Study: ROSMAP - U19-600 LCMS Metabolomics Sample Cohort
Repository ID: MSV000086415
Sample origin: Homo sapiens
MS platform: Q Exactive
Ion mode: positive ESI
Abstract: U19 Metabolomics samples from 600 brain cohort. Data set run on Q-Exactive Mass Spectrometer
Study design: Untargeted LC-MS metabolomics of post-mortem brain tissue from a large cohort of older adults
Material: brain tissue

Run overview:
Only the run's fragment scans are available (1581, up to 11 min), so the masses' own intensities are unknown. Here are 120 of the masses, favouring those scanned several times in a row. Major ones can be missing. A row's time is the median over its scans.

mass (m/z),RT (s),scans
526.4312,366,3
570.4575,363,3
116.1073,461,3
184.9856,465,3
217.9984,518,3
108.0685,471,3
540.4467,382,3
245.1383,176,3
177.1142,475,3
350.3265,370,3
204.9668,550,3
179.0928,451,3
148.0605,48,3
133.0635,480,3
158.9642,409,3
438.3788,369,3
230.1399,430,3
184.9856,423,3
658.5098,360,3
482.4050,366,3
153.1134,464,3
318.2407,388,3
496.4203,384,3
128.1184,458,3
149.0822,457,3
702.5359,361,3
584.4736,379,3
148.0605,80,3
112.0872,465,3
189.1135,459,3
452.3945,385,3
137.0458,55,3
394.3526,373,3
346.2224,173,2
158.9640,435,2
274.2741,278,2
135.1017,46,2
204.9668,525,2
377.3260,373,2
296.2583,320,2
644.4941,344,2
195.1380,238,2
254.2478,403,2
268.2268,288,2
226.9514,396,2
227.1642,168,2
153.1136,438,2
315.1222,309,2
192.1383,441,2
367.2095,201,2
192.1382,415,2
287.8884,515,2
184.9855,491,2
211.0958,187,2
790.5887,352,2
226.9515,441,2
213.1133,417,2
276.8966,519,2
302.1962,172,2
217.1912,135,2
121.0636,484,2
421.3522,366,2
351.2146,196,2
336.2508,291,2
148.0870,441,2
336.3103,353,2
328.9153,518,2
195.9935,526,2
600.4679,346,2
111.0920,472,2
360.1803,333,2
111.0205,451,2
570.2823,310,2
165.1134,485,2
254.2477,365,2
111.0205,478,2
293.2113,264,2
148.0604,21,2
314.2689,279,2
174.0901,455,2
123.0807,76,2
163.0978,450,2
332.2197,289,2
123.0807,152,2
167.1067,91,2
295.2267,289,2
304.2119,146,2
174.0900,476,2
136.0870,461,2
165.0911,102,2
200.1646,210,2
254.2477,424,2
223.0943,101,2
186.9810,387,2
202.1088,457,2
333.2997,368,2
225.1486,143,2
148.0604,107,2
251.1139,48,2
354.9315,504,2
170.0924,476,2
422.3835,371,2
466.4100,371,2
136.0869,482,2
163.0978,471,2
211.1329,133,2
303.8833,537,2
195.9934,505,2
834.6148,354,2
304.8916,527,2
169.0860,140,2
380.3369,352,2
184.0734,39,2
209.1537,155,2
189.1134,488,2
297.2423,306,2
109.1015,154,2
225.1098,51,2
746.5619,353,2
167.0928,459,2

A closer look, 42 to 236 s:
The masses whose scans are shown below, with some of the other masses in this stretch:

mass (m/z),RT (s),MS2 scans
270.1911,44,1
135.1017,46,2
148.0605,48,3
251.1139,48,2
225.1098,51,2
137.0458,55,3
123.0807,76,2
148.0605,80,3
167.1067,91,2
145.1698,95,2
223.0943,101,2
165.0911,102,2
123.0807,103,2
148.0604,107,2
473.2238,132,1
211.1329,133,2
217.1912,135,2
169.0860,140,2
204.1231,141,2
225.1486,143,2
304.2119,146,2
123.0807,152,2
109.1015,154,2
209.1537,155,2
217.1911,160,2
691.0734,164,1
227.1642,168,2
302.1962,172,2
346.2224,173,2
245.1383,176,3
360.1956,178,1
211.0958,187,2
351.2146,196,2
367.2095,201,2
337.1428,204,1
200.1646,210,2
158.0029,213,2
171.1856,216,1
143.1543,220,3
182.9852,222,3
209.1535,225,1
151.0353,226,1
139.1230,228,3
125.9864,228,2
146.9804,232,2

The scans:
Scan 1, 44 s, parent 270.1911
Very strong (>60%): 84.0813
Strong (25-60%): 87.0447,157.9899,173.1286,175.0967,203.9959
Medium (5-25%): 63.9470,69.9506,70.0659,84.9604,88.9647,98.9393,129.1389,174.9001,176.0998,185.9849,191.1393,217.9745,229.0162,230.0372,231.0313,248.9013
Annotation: Low-mass fragments fit 173.1286 C8H17N2O2+, 129.1389 C7H17N2+, 84.0813 C5H10N+.

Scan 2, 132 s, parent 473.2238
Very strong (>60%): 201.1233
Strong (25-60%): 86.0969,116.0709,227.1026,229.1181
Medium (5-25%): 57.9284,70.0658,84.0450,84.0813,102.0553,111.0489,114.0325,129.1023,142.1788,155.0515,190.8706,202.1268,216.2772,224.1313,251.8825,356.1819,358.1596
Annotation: Ion C20H33N4O9+, likely [M+H]+ of C20H32N4O9; structure open. Confidence 0.98.
Chance of each structure for C20H32N4O9 [M+H]+:
  0.09 CC(C)CC(NC(=O)C(N)CC(=O)O)C(=O)NC(CCC(=O)O)C(=O)N1CCCC1C(=O)O (in silico)
  0.05 CCC(C)C(NC(=O)C(N)CC(=O)O)C(=O)NC(CCC(=O)O)C(=O)N1CCCC1C(=O)O (in silico)
  0.86 something else
Annotated peaks:
  356.1819 C16H26N3O6+
  229.1181 C10H17N2O4+
  227.1026 C10H15N2O4+
  201.1233 C9H17N2O3+
  129.1023 C6H13N2O+
  116.0709 C5H10NO2+
  102.0553 C4H8NO2+
  86.0969 C5H12N+
  84.0813 C5H10N+
  84.0450 C4H6NO+
  70.0658 C4H8N+

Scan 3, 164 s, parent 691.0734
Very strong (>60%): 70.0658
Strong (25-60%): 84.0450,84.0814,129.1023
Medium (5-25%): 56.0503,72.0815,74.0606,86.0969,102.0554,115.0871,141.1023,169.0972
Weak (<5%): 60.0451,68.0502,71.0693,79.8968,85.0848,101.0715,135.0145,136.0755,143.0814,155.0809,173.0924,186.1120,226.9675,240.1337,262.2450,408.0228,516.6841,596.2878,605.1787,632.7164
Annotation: Low-mass fragments fit 169.0972 C8H13N2O2+, 141.1023 C7H13N2O+, 129.1023 C6H13N2O+, 115.0871 C5H11N2O+, 102.0554 C4H8NO2+, 86.0969 C5H12N+, 84.0814 C5H10N+, 84.0450 C4H6NO+, 74.0606 C3H8NO+.

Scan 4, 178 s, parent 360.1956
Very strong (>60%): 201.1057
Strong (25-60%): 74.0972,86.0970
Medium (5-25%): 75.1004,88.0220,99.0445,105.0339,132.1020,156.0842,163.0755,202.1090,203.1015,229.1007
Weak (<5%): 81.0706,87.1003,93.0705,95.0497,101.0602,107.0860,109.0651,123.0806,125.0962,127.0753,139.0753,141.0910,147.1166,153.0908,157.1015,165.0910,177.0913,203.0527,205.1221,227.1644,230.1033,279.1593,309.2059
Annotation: Ion C16H30N3O4S+, likely [M+H]+ of C16H29N3O4S; structure open. Confidence 0.94.
Annotated peaks:
  229.1007 C10H17N2O2S+
  201.1057 C9H17N2OS+
  163.0755 C10H11O2+
  157.1015 C12H13+
  156.0842 C8H14NS+
  153.0908 C9H13O2+
  132.1020 C6H14NO2+
  125.0962 C8H13O+
  105.0339 C7H5O+
  99.0445 C5H7O2+
  88.0220 C3H6NS+
  86.0970 C5H12N+
  81.0706 C6H9+
  74.0972 C4H12N+

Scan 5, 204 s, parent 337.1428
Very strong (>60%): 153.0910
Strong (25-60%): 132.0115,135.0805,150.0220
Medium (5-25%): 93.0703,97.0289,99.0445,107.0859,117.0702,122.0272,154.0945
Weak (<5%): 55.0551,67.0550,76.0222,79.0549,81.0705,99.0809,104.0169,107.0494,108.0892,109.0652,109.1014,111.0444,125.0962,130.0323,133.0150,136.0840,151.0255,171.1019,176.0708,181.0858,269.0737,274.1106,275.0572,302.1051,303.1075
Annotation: The ion is C13H25N2O6S+. Another ion of the same compound would help confirm this. Confidence 0.91.
Annotated peaks:
  171.1019 C9H15O3+
  153.0910 C9H13O2+
  150.0220 C4H8NO3S+
  135.0805 C9H11O+
  132.0115 C4H6NO2S+
  122.0272 C3H8NO2S+
  117.0702 C9H9+
  107.0859 C8H11+
  99.0445 C5H7O2+
  97.0289 C5H5O2+
  93.0703 C7H9+
  79.0549 C6H7+

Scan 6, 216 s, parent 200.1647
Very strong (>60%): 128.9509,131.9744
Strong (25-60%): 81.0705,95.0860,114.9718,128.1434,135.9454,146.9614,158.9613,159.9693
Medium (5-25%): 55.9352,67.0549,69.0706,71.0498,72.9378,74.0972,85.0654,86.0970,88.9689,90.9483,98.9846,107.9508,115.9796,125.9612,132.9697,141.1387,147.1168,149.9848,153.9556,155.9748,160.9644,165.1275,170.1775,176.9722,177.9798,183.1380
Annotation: Tentative composition C11H22NO2+. Much of the strong signal is not assigned to this ion.

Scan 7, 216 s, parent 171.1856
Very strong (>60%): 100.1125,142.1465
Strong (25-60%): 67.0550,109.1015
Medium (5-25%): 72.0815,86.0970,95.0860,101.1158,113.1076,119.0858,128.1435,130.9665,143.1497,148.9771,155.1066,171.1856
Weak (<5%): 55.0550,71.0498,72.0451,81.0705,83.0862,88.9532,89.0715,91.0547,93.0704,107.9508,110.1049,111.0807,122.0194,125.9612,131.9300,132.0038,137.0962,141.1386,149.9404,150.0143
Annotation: Ion C10H23N2+, likely [M+H]+ of C10H22N2; structure open. Confidence 0.85.
Annotated peaks:
  171.1856 C10H23N2+ (precursor)
  128.1435 C8H18N+ (loss of C2H5N)
  113.1076 C6H13N2+ (loss of C4H10)
  100.1125 C6H14N+ (loss of C4H9N)
  86.0970 C5H12N+ (loss of C5H11N)
  83.0862 C6H11+ (loss of C4H12N2)
  72.0815 C4H10N+ (loss of C6H13N)
  67.0550 C5H7+

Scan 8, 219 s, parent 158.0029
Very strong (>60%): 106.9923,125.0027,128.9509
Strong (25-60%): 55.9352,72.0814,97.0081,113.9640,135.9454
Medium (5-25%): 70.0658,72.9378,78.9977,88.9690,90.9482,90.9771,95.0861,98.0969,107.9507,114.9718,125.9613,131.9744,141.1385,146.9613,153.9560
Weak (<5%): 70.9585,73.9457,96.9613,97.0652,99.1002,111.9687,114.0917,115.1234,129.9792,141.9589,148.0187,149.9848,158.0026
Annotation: Unassigned.

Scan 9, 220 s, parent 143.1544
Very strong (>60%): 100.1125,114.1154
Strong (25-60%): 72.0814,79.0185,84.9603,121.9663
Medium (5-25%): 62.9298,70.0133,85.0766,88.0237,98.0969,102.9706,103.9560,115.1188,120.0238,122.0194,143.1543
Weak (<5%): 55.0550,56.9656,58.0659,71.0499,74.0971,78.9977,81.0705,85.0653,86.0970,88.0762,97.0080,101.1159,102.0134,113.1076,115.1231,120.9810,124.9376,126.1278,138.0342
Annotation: Ion C8H19N2+, likely [M+H]+ of C8H18N2; structure open. Confidence 0.73.
Annotated peaks:
  143.1543 C8H19N2+ (precursor)
  100.1125 C6H14N+ (loss of C2H5N)
  98.0969 C6H12N+ (loss of C2H7N)
  86.0970 C5H12N+ (loss of C3H7N)
  85.0766 C4H9N2+ (loss of C4H10)
  72.0814 C4H10N+ (loss of C4H9N)
  58.0659 C3H8N+ (loss of C5H11N)

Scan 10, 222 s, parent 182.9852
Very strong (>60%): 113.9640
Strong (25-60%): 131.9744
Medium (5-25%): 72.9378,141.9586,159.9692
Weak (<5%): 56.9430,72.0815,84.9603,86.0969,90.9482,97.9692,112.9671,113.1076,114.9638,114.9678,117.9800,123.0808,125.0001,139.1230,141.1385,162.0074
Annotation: Reads as inorganic or metal-containing ion. Confidence 0.80.

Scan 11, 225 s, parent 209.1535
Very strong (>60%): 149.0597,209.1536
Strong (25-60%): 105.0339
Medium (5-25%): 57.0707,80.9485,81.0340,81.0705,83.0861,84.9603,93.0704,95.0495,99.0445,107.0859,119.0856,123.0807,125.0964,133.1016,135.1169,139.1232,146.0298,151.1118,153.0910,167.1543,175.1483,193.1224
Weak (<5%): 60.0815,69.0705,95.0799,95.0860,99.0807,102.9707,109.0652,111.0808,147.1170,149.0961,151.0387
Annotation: Tentative composition C13H21O2+.

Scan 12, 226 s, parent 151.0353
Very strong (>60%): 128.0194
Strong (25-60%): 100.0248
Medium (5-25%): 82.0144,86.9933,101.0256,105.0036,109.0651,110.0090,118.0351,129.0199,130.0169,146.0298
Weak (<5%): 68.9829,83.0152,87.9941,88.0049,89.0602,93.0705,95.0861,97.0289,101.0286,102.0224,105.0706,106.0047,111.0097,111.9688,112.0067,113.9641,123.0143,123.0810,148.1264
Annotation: Likely magnesium adduct ion: MgC5H7N2O2+. Confidence 0.79.

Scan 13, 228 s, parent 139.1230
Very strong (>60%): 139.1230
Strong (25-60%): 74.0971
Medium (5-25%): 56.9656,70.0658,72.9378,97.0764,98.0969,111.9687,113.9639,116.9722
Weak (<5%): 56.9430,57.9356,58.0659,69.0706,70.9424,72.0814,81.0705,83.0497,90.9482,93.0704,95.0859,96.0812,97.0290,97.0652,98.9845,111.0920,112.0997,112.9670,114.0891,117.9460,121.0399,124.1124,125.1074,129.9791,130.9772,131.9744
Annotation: The ion is C8H15N2+. This scan alone may not settle the call.

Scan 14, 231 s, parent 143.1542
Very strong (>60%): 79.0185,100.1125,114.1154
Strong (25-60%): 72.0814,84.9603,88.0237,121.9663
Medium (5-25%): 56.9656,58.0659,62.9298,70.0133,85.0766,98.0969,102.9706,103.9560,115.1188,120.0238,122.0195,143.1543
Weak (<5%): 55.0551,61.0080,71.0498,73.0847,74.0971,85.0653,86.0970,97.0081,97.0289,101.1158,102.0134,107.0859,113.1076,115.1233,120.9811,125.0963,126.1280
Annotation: Ion C8H19N2+, likely [M+H]+ of C8H18N2; structure open. Much of the strong signal is not assigned to this ion.

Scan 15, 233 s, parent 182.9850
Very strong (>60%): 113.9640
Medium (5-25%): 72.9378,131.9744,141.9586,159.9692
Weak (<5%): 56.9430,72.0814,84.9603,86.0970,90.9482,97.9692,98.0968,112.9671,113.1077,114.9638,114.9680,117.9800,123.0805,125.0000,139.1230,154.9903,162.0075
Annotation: Reads as inorganic or metal-containing ion. Confidence 0.80.

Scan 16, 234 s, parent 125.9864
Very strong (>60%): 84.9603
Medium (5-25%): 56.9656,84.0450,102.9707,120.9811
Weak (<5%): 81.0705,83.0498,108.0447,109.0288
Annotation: Likely calcium adduct ion: CaC3H4NO2+. Confidence 0.65.

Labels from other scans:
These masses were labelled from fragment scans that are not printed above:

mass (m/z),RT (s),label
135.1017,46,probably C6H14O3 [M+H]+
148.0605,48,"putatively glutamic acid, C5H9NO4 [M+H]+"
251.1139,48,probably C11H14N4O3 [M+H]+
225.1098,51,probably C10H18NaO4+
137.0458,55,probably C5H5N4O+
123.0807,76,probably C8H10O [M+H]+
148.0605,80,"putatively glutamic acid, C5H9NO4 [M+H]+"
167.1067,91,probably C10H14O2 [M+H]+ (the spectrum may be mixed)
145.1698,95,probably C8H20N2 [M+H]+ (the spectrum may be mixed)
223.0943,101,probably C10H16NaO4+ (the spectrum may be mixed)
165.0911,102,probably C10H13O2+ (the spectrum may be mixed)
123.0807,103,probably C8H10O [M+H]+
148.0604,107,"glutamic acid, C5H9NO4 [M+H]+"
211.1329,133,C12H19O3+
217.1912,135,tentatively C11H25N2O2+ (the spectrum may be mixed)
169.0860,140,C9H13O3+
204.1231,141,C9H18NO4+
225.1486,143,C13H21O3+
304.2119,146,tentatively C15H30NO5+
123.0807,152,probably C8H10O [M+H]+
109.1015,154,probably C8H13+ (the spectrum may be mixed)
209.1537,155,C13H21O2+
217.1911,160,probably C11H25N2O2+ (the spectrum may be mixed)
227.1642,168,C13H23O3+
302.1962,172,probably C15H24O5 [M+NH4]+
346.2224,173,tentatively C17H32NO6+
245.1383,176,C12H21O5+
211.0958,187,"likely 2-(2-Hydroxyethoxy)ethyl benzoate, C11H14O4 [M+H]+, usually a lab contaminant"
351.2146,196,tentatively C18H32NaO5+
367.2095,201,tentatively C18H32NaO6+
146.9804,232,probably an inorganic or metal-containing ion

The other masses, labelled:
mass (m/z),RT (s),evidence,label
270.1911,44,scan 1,no label
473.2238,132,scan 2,probably C20H32N4O9 [M+H]+
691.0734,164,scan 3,no label
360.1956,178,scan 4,probably C16H29N3O4S [M+H]+
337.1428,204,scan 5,probably C13H25N2O6S+
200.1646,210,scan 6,tentatively C11H22NO2+ (the spectrum may be mixed)
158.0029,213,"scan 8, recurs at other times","no label (perhaps background, or a peak's tail)"
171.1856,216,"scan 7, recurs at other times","probably C10H22N2 [M+H]+ (perhaps background, or a peak's tail)"
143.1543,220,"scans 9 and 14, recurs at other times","probably C8H18N2 [M+H]+ (perhaps background, or a peak's tail)"
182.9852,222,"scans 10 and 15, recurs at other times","probably an inorganic or metal-containing ion (perhaps background, or a peak's tail)"
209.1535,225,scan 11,tentatively C13H21O2+
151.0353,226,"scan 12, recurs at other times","probably a magnesium adduct ion (perhaps background, or a peak's tail)"
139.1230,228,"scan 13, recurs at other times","probably C8H15N2+ (perhaps background, or a peak's tail)"
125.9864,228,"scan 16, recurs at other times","probably a calcium adduct ion (perhaps background, or a peak's tail)"